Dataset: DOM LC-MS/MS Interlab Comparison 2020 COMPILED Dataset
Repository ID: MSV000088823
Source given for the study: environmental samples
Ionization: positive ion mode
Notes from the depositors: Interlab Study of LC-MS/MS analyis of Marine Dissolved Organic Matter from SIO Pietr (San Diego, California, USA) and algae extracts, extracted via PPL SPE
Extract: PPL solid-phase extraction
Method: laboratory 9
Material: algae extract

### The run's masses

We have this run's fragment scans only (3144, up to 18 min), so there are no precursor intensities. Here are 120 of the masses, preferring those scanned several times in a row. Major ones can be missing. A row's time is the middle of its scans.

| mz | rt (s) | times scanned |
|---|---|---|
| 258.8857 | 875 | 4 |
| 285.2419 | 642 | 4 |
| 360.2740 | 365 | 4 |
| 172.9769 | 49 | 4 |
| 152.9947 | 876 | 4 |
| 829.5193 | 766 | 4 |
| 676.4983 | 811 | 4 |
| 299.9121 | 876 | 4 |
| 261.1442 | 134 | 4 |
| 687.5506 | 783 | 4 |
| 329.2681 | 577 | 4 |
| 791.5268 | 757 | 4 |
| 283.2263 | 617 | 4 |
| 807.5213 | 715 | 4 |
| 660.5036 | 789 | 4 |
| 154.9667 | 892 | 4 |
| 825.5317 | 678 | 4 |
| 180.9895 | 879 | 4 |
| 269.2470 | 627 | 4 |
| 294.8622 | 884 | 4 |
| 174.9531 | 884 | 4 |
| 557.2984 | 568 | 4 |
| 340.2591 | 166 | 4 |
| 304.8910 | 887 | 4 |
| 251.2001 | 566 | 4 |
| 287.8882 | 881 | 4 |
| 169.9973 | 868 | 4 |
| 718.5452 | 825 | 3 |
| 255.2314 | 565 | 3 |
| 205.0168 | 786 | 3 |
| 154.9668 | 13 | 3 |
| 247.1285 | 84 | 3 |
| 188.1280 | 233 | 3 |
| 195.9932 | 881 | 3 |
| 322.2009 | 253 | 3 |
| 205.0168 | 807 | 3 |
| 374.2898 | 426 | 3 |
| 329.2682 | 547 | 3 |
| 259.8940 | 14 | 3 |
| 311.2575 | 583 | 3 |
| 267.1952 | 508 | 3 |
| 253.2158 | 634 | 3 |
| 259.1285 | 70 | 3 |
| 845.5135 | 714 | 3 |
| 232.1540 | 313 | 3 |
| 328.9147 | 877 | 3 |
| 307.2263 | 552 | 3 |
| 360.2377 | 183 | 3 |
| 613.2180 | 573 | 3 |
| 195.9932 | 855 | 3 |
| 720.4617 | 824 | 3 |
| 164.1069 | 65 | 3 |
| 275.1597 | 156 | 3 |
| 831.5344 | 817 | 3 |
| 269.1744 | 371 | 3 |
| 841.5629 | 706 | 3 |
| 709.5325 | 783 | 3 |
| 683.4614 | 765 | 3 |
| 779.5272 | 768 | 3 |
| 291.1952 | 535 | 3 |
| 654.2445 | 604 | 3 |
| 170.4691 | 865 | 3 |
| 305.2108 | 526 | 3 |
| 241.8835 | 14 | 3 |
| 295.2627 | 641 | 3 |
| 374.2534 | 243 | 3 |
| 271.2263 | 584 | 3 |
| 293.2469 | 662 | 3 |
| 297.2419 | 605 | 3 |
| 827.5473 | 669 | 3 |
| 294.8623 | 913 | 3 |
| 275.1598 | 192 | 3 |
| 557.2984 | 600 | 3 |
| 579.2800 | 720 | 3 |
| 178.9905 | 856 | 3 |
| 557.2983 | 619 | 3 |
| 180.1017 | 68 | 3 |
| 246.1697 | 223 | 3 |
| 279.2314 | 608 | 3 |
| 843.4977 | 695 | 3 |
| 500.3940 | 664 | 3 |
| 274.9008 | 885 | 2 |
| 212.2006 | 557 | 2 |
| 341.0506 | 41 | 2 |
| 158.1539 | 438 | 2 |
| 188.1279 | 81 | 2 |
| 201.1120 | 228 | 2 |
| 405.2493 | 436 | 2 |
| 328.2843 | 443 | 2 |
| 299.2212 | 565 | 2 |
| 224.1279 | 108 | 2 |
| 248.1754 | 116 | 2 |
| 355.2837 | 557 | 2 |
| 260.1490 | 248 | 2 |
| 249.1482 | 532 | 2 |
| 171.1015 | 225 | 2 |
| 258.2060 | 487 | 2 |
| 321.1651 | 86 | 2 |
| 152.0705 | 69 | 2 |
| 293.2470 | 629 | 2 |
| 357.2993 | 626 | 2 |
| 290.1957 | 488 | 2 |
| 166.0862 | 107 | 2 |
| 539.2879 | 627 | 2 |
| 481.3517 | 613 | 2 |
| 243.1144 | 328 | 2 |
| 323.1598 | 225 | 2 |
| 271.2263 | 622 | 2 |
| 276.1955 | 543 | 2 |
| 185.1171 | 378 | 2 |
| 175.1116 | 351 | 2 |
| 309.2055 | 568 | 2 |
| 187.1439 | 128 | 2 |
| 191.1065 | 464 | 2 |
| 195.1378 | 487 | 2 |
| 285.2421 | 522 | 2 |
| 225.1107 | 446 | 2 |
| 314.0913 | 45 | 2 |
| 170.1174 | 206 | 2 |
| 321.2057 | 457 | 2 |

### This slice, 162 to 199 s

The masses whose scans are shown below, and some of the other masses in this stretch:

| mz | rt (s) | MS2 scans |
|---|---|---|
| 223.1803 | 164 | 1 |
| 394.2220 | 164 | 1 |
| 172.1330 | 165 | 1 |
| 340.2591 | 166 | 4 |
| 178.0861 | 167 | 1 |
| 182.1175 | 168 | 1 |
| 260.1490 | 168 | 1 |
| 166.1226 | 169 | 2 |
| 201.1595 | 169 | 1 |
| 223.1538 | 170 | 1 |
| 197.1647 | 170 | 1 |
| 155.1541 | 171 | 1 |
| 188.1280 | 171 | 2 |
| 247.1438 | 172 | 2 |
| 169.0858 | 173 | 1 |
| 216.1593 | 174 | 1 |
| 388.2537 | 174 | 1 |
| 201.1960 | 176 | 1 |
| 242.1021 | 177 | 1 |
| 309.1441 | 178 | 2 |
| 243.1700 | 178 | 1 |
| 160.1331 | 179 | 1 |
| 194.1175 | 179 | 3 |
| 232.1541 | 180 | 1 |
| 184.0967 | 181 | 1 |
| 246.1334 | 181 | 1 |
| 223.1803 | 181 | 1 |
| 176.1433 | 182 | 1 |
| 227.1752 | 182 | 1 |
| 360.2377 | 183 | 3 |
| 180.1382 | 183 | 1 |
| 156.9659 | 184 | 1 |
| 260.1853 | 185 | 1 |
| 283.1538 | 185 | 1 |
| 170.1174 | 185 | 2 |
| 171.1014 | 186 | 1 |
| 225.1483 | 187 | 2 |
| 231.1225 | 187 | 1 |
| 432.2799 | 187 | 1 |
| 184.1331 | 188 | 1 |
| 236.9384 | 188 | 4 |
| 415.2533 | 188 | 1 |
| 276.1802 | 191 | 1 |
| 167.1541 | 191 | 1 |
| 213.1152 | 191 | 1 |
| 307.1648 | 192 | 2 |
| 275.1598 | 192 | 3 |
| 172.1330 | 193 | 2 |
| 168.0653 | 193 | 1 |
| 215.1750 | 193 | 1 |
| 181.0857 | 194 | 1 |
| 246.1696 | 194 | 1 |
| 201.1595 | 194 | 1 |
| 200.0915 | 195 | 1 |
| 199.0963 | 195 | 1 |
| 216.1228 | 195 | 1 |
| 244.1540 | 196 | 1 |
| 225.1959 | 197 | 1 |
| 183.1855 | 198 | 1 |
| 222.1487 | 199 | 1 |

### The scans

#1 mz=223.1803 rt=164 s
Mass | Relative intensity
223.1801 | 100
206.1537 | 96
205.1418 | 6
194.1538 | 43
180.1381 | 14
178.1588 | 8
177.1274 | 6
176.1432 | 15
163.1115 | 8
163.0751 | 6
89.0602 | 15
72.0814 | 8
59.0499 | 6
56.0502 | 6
Likely formula C13H22N2O ([M+H]+, ion C13H23N2O+).
Peak formulas, by exact mass:
  223.1801: C13H23N2O+ precursor
  206.1537: C13H20NO+
  194.1538: C12H20NO+
  180.1381: C11H18NO+
  178.1588: C12H20N+
  177.1274: C12H17O+
  176.1432: C12H18N+
  163.1115: C11H15O+
  72.0814: C4H10N+
  59.0499: C3H7O+
  56.0502: C3H6N+

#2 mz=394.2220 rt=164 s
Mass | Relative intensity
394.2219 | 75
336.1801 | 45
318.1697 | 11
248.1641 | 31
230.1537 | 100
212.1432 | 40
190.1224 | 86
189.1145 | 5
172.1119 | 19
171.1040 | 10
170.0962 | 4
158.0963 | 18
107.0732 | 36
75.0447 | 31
Composition C21H32NO6+; not identified further.
Peak formulas, by exact mass:
  394.2219: C21H32NO6+ precursor
  336.1801: C18H26NO5+
  318.1697: C18H24NO4+
  248.1641: C15H22NO2+
  230.1537: C15H20NO+
  212.1432: C15H18N+
  190.1224: C12H16NO+
  172.1119: C12H14N+
  158.0963: C11H12N+
  107.0732: C7H9N+•
  75.0447: C3H7O2+

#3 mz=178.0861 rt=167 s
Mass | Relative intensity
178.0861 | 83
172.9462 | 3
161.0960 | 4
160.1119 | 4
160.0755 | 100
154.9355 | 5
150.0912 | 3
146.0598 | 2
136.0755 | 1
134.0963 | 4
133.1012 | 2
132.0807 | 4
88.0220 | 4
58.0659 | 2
Composition C10H12NO2+; not identified further.
Peak formulas, by exact mass:
  178.0861: C10H12NO2+ precursor
  160.0755: C10H10NO+
  132.0807: C9H10N+

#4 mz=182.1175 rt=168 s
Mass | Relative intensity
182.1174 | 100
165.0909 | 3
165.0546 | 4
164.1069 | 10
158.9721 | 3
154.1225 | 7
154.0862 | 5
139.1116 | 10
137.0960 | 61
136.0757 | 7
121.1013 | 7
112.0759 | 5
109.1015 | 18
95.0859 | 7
Composition C10H16NO2+; not identified further.
Peak formulas, by exact mass:
  182.1174: C10H16NO2+ precursor
  165.0909: C10H13O2+
  164.1069: C10H14NO+
  154.1225: C9H16NO+
  154.0862: C8H12NO2+
  139.1116: C9H15O+
  137.0960: C9H13O+
  136.0757: C8H10NO+
  121.1013: C9H13+
  112.0759: C6H10NO+
  109.1015: C8H13+
  95.0859: C7H11+

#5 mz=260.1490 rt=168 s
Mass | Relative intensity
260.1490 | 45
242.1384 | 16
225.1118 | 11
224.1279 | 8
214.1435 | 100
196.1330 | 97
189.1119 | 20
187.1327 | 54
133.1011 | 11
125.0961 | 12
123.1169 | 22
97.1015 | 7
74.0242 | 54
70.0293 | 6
Likely formula C12H21NO5 ([M+H]+, ion C12H22NO5+).
Peak formulas, by exact mass:
  260.1490: C12H22NO5+ precursor
  242.1384: C12H20NO4+
  225.1118: C12H17O4+
  224.1279: C12H18NO3+
  214.1435: C11H20NO3+
  196.1330: C11H18NO2+
  189.1119: C9H17O4+
  187.1327: C10H19O3+
  133.1011: C10H13+
  125.0961: C8H13O+
  123.1169: C9H15+
  97.1015: C7H13+
  74.0242: C2H4NO2+
  70.0293: C3H4NO+

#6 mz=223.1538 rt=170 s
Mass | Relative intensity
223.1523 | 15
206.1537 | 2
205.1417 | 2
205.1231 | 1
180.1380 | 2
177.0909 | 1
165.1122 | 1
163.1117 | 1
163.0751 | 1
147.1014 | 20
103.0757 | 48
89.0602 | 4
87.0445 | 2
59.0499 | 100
Likely formula C10H22O5 ([M+H]+, ion C10H23O5+).
Peak formulas, by exact mass:
  223.1523: C10H23O5+ precursor
  147.1014: C7H15O3+
  103.0757: C5H11O2+
  59.0499: C3H7O+
Ranked candidates for C10H22O5 [M+H]+:
  Tetraglyme, COCCOCCOCCOCCOC, p=19%
  1-[2-[2-(2-methoxyethoxy)ethoxy]ethoxy]propan-2-ol, COCCOCCOCCOCC(C)O, p=8%
  something else, p=73%

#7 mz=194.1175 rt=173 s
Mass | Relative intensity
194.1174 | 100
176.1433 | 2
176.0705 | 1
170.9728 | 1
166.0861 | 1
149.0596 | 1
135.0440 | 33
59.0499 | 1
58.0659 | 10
Likely formula C11H16NO2 ([M]+, ion C11H16NO2+).
Peak formulas, by exact mass:
  194.1174: C11H16NO2+ precursor
  135.0440: C8H7O2+
  58.0659: C3H8N+
Ranked candidates for C11H16NO2 [M]+:
  (4-carboxyphenyl)methyl-trimethylazanium, C[N+](C)(C)Cc1ccc(C(=O)O)cc1, p=53%
  (3-carboxyphenyl)methyl-trimethylazanium, C[N+](C)(C)Cc1cccc(C(=O)O)c1, p=6%
  something else, p=41%

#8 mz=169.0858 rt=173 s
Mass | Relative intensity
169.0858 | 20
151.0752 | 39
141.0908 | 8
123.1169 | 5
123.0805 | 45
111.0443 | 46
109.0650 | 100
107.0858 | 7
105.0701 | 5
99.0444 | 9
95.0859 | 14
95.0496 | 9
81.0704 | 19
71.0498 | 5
Composition C9H13O3+; not identified further.
Peak formulas, by exact mass:
  169.0858: C9H13O3+ precursor
  151.0752: C9H11O2+
  141.0908: C8H13O2+
  123.0805: C8H11O+
  111.0443: C6H7O2+
  109.0650: C7H9O+
  107.0858: C8H11+
  105.0701: C8H9+
  99.0444: C5H7O2+
  95.0859: C7H11+
  95.0496: C6H7O+
  81.0704: C6H9+
  71.0498: C4H7O+
Ranked candidates for C9H12O3 [M+H]+:
  3-methyl-2-(3-oxobutyl)-2H-furan-5-one, CC(=O)CCC1OC(=O)C=C1C, p=18%
  Epoxyoxophorone, CC1(C)CC(=O)C2OC2(C)C1=O, p=4%
  2-(3-oxobutyl)cyclopentane-1,3-dione, CC(=O)CCC1C(=O)CCC1=O, p=3%
  CC(=O)CCC1=C(C)COC1=O (in silico), p=3%
  something else, p=72%

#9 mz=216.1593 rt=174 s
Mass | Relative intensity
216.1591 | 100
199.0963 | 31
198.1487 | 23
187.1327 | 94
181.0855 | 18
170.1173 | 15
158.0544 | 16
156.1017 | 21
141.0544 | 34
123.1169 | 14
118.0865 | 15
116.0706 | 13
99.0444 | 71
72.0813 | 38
Likely formula C11H21NO3 ([M+H]+, ion C11H22NO3+).
Peak formulas, by exact mass:
  216.1591: C11H22NO3+ precursor
  198.1487: C11H20NO2+
  187.1327: C10H19O3+
  170.1173: C9H16NO2+
  156.1017: C8H14NO2+
  123.1169: C9H15+
  118.0865: C5H12NO2+
  116.0706: C5H10NO2+
  99.0444: C5H7O2+
  72.0813: C4H10N+

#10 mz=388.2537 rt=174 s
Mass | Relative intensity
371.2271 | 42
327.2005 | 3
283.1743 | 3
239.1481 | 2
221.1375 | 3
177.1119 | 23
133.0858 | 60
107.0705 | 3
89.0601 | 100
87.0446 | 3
Octaethylene glycol, OCCOCCOCCOCCOCCOCCOCCOCCO; C16H34O9, [M+NH4]+. No standard was run. Likely class: Organooxygen compounds.
Peak formulas, by exact mass:
  371.2271: C16H35O9+
  177.1119: C8H17O4+
  133.0858: C6H13O3+
  89.0601: C4H9O2+
Ranked candidates for C16H34O9 [M+NH4]+:
  Octaethylene glycol, OCCOCCOCCOCCOCCOCCOCCOCCO, p=92%
  something else, p=8%

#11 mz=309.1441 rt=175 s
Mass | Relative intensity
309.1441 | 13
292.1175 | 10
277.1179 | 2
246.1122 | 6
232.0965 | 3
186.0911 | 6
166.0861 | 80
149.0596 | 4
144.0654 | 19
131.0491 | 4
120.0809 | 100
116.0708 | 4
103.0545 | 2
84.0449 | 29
Likely formula C15H20N2O5 ([M+H]+, ion C15H21N2O5+). Likely class: Carboxylic acids and derivatives.
Peak formulas, by exact mass:
  309.1441: C15H21N2O5+ precursor
  292.1175: C15H18NO5+
  246.1122: C14H16NO3+
  186.0911: C12H12NO+
  166.0861: C9H12NO2+
  149.0596: C9H9O2+
  144.0654: C6H10NO3+
  131.0491: C9H7O+
  120.0809: C8H10N+
  84.0449: C4H6NO+
Ranked candidates for C15H20N2O5 [M+H]+:
  COC(=O)C(N)CCC(=O)NC(Cc1ccccc1)C(=O)O (in silico), p=16%
  something else, p=84%

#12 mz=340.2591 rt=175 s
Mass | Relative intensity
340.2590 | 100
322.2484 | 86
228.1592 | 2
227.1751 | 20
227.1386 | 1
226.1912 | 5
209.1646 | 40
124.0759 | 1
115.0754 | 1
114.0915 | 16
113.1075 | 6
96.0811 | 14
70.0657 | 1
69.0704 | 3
[M+H]+ of C18H33N3O3, probably O=C1CCCCCNC(=O)CCCCCNC(=O)CCCCCN1. Likely class: Lactams.
Peak formulas, by exact mass:
  340.2590: C18H34N3O3+ precursor
  322.2484: C18H32N3O2+
  227.1751: C12H23N2O2+
  226.1912: C12H24N3O+
  209.1646: C12H21N2O+
  114.0915: C6H12NO+
  113.1075: C6H13N2+
  96.0811: C6H10N+
Ranked candidates for C18H33N3O3 [M+H]+:
  O=C1CCCCCNC(=O)CCCCCNC(=O)CCCCCN1, p=75%
  something else, p=25%

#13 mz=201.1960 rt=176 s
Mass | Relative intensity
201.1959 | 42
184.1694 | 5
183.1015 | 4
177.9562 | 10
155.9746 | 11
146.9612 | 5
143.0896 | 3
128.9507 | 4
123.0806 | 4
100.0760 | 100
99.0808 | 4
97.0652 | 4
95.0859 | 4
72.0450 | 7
Likely formula C11H24N2O ([M+H]+, ion C11H25N2O+).
Peak formulas, by exact mass:
  201.1959: C11H25N2O+ precursor
  184.1694: C11H22NO+
  100.0760: C5H10NO+
  99.0808: C6H11O+
  97.0652: C6H9O+
  72.0450: C3H6NO+

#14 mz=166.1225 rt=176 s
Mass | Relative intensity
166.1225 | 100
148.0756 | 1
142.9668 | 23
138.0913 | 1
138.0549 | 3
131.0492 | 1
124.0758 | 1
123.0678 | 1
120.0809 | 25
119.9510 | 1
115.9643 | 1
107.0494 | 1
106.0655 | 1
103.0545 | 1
Composition C10H16NO+; not identified further.

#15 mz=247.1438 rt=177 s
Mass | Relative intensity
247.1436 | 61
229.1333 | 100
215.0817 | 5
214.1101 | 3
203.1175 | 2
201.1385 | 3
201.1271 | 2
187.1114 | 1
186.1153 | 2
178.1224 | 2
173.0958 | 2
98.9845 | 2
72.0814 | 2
Composition C14H19N2O2+; not identified further.
Peak formulas, by exact mass:
  247.1436: C14H19N2O2+ precursor
  229.1333: C14H17N2O+

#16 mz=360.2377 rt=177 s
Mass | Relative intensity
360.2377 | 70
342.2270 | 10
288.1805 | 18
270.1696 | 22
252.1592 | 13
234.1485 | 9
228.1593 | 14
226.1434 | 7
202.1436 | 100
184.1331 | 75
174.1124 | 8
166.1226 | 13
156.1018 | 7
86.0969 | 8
Likely formula C18H33NO6 ([M+H]+, ion C18H34NO6+).
Peak formulas, by exact mass:
  360.2377: C18H34NO6+ precursor
  342.2270: C18H32NO5+
  288.1805: C14H26NO5+
  270.1696: C14H24NO4+
  228.1593: C12H22NO3+
  226.1434: C12H20NO3+
  202.1436: C10H20NO3+
  184.1331: C10H18NO2+
  174.1124: C8H16NO3+
  166.1226: C10H16NO+
  156.1018: C8H14NO2+
  86.0969: C5H12N+

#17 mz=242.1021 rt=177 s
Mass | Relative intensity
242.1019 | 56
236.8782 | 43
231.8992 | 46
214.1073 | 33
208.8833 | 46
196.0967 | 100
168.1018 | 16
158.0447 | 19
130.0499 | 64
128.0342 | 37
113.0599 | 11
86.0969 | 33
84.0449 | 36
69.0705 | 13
Composition C11H16NO5+; not identified further. Likely class: Carboxylic acids and derivatives.
Peak formulas, by exact mass:
  242.1019: C11H16NO5+ precursor
  214.1073: C10H16NO4+
  196.0967: C10H14NO3+
  168.1018: C9H14NO2+
  158.0447: C6H8NO4+
  130.0499: C5H8NO3+
  128.0342: C5H6NO3+
  113.0599: C6H9O2+
  86.0969: C5H12N+
  84.0449: C4H6NO+
  69.0705: C5H9+

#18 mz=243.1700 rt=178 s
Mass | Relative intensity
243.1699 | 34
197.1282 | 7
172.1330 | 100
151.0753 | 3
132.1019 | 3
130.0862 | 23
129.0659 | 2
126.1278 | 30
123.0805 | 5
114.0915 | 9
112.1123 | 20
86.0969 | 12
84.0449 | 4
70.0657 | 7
Likely formula C12H22N2O3 ([M+H]+, ion C12H23N2O3+). Likely class: Carboxylic acids and derivatives.
Peak formulas, by exact mass:
  243.1699: C12H23N2O3+ precursor
  197.1282: C10H17N2O2+
  172.1330: C9H18NO2+
  130.0862: C6H12NO2+
  126.1278: C8H16N+
  123.0805: C8H11O+
  114.0915: C6H12NO+
  112.1123: C7H14N+
  86.0969: C5H12N+
  84.0449: C4H6NO+
  70.0657: C4H8N+

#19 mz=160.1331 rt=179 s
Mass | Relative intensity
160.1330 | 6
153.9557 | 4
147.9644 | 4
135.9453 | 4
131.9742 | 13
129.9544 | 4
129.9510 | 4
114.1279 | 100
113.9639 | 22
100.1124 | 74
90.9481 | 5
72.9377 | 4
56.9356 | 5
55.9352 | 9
Composition C8H18NO2+; not identified further. Likely class: Carboxylic acids and derivatives.
Peak formulas, by exact mass:
  160.1330: C8H18NO2+ precursor
  114.1279: C7H16N+
  100.1124: C6H14N+

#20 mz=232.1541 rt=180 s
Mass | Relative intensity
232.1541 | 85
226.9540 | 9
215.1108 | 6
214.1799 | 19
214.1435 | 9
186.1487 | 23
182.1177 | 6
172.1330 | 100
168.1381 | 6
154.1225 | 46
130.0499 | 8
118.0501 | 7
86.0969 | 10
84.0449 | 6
Composition C11H22NO4+; not identified further. Likely class: Carboxylic acids and derivatives.
Peak formulas, by exact mass:
  232.1541: C11H22NO4+ precursor
  214.1435: C11H20NO3+
  186.1487: C10H20NO2+
  182.1177: C10H16NO2+
  172.1330: C9H18NO2+
  168.1381: C10H18NO+
  154.1225: C9H16NO+
  130.0499: C5H8NO3+
  118.0501: C4H8NO3+
  86.0969: C5H12N+
  84.0449: C4H6NO+

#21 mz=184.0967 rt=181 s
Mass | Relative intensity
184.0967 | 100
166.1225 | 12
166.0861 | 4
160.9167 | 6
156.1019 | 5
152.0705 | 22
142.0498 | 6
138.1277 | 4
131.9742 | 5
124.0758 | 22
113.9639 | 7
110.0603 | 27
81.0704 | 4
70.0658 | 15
Likely formula C9H13NO3 ([M+H]+, ion C9H14NO3+).
Peak formulas, by exact mass:
  184.0967: C9H14NO3+ precursor
  166.0861: C9H12NO2+
  156.1019: C8H14NO2+
  152.0705: C8H10NO2+
  142.0498: C6H8NO3+
  124.0758: C7H10NO+
  110.0603: C6H8NO+
  81.0704: C6H9+
  70.0658: C4H8N+

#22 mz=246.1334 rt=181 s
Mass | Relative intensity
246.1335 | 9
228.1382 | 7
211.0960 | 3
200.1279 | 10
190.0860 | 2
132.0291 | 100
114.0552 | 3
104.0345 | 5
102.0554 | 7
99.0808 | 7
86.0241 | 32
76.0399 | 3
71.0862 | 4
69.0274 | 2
Likely formula C11H19NO5 ([M+H]+, ion C11H20NO5+). Likely class: Carboxylic acids and derivatives.
Peak formulas, by exact mass:
  246.1335: C11H20NO5+ precursor
  200.1279: C10H18NO3+
  132.0291: C4H6NO4+
  104.0345: C3H6NO3+
  102.0554: C4H8NO2+
  99.0808: C6H11O+
  86.0241: C3H4NO2+
  71.0862: C5H11+
Ranked candidates for C11H19NO5 [M+H]+:
  CCCCCC(=O)CC(NCC(=O)O)C(=O)O (in silico), p=20%
  something else, p=80%

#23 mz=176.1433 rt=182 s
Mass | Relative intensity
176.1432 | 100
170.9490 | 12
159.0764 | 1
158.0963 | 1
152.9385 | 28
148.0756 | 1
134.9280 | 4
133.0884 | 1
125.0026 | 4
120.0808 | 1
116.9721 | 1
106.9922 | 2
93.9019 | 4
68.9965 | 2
Best ion formula, uncertain: C12H18N+. May be an in-source fragment.

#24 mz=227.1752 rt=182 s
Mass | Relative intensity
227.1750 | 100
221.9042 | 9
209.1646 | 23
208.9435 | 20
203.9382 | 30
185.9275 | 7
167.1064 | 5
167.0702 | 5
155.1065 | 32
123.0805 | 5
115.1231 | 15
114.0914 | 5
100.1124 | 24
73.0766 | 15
Best ion formula, uncertain: C12H23N2O2+.
Peak formulas, by exact mass:
  227.1750: C12H23N2O2+ precursor
  209.1646: C12H21N2O+
  167.1064: C10H15O2+
  155.1065: C9H15O2+
  123.0805: C8H11O+
  115.1231: C6H15N2+
  114.0914: C6H12NO+
  100.1124: C6H14N+
  73.0766: C3H9N2+

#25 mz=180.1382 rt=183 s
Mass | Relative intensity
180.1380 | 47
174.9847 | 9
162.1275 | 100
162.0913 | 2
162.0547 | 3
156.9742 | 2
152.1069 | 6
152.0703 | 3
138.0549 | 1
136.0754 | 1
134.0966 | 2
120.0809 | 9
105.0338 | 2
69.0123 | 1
Composition C11H18NO+; not identified further.
Peak formulas, by exact mass:
  180.1380: C11H18NO+ precursor
  162.1275: C11H16N+
  152.1069: C9H14NO+
  120.0809: C8H10N+

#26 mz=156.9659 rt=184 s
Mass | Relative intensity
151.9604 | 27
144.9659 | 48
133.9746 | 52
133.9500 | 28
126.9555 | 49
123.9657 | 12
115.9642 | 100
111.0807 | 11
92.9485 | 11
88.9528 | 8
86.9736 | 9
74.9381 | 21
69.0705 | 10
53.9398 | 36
Reads as inorganic or metal-containing ion.

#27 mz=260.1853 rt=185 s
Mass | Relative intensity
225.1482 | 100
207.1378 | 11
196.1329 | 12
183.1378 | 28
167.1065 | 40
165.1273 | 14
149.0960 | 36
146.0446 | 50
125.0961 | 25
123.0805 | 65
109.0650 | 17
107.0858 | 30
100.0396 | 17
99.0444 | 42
Composition C13H26NO4+; not identified further.
Peak formulas, by exact mass:
  225.1482: C13H21O3+
  207.1378: C13H19O2+
  196.1329: C11H18NO2+
  183.1378: C11H19O2+
  167.1065: C10H15O2+
  165.1273: C11H17O+
  149.0960: C10H13O+
  125.0961: C8H13O+
  123.0805: C8H11O+
  109.0650: C7H9O+
  107.0858: C8H11+
  99.0444: C5H7O2+

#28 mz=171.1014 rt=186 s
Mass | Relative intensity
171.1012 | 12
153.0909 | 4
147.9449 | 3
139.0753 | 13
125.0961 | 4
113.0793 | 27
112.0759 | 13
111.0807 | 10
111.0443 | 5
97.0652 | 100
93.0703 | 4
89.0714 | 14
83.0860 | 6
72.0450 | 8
Likely formula C9H14O3 ([M+H]+, ion C9H15O3+).
Peak formulas, by exact mass:
  171.1012: C9H15O3+ precursor
  139.0753: C8H11O2+
  125.0961: C8H13O+
  111.0807: C7H11O+
  111.0443: C6H7O2+
  97.0652: C6H9O+
  83.0860: C6H11+

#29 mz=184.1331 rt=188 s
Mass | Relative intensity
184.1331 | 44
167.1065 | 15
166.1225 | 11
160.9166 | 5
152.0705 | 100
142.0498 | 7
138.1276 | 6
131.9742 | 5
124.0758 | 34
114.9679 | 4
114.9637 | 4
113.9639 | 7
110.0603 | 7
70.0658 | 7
Likely formula C10H17NO2 ([M+H]+, ion C10H18NO2+).

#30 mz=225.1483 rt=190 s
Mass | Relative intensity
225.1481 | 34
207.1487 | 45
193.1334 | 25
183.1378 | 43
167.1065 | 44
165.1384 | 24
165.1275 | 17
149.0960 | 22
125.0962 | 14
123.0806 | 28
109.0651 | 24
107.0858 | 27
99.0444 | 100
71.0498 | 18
Likely formula C13H20O3 ([M+H]+, ion C13H21O3+).
Peak formulas, by exact mass:
  225.1481: C13H21O3+ precursor
  183.1378: C11H19O2+
  167.1065: C10H15O2+
  165.1275: C11H17O+
  149.0960: C10H13O+
  125.0962: C8H13O+
  123.0806: C8H11O+
  109.0651: C7H9O+
  107.0858: C8H11+
  99.0444: C5H7O2+
  71.0498: C4H7O+

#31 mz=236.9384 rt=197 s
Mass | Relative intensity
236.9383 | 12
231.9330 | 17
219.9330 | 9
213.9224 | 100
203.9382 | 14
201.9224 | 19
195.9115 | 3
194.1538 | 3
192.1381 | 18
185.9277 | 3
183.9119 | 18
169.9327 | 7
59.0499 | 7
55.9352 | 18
Reads as inorganic or metal-containing ion.

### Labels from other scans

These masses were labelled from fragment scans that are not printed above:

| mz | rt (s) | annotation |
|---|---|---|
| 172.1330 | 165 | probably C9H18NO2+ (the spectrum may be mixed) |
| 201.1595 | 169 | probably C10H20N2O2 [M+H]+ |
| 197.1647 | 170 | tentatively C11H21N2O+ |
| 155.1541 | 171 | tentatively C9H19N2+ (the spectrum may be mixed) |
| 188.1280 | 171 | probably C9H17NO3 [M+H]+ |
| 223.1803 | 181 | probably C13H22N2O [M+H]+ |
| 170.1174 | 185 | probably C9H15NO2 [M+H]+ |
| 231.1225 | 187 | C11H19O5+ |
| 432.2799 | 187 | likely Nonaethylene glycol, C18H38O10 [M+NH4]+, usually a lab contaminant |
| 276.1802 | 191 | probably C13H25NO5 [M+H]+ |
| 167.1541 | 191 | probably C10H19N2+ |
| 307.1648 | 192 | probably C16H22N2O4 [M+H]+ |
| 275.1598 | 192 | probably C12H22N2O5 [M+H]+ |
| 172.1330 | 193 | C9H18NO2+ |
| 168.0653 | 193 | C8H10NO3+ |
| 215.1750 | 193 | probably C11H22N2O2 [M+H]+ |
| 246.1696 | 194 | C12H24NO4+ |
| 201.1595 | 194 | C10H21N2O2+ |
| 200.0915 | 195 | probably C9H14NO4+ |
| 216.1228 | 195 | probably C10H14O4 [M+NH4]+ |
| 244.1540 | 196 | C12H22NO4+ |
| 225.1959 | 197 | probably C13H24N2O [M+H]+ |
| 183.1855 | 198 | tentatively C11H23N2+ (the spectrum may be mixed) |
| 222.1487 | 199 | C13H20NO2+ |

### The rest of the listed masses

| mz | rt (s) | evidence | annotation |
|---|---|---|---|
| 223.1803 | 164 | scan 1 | probably C13H22N2O [M+H]+ |
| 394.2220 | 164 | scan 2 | C21H32NO6+ |
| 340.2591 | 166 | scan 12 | likely O=C1CCCCCNC(=O)CCCCCNC(=O)CCCCCN1, C18H33N3O3 [M+H]+, usually a lab contaminant |
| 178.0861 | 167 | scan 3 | C10H12NO2+ |
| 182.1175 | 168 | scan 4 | C10H16NO2+ |
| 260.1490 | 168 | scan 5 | probably C12H21NO5 [M+H]+ |
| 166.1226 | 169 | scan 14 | probably C10H16NO+ |
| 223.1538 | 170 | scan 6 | probably C10H22O5 [M+H]+ |
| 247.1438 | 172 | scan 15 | C14H19N2O2+ |
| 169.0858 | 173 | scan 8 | C9H13O3+ |
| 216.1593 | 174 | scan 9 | probably C11H21NO3 [M+H]+ |
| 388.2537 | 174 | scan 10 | Octaethylene glycol, C16H34O9 [M+NH4]+, usually a lab contaminant |
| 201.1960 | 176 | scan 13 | probably C11H24N2O [M+H]+ |
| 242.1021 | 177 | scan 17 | C11H16NO5+ |
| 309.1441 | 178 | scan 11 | probably C15H20N2O5 [M+H]+ |
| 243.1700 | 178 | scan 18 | probably C12H22N2O3 [M+H]+ |
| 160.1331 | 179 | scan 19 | C8H18NO2+ |
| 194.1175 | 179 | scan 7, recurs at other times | probably C11H16NO2 [M]+ (perhaps background, or a peak's tail) |
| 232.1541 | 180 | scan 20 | C11H22NO4+ |
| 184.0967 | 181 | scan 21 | probably C9H13NO3 [M+H]+ |
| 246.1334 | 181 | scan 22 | probably C11H19NO5 [M+H]+ |
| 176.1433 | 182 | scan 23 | tentatively C12H18N+ |
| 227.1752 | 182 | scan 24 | tentatively C12H23N2O2+ |
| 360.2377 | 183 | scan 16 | probably C18H33NO6 [M+H]+ |
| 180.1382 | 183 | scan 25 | C11H18NO+ |
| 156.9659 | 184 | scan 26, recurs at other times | probably an inorganic or metal-containing ion (perhaps background, or a peak's tail) |
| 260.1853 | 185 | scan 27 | C13H26NO4+ |
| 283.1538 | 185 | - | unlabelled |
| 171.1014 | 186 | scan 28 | probably C9H14O3 [M+H]+ |
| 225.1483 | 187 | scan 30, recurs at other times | probably C13H20O3 [M+H]+ (perhaps background, or a peak's tail) |
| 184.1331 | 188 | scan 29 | probably C10H17NO2 [M+H]+ |
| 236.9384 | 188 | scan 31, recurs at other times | probably an inorganic or metal-containing ion (perhaps background, or a peak's tail) |
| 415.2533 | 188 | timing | probably [M+H]+ of the molecule that gives 432.2799 (likely Nonaethylene glycol), usually a lab contaminant |
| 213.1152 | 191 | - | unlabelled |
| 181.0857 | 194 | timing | probably [M+H-H2O]+ of the molecule that gives 216.1228 (C10H14O4) |
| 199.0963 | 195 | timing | probably [M+H]+ of the molecule that gives 216.1228 (C10H14O4) |

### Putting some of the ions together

- At 187 s, 2 masses probably come from one molecule, likely Nonaethylene glycol (C18H38O10), usually a lab contaminant: 432.2799 [M+NH4]+ and 415.2533 [M+H]+.
- At 195 s, 3 masses probably come from one molecule, C10H14O4: 216.1228 [M+NH4]+, 199.0963 [M+H]+ and 181.0857 [M+H-H2O]+.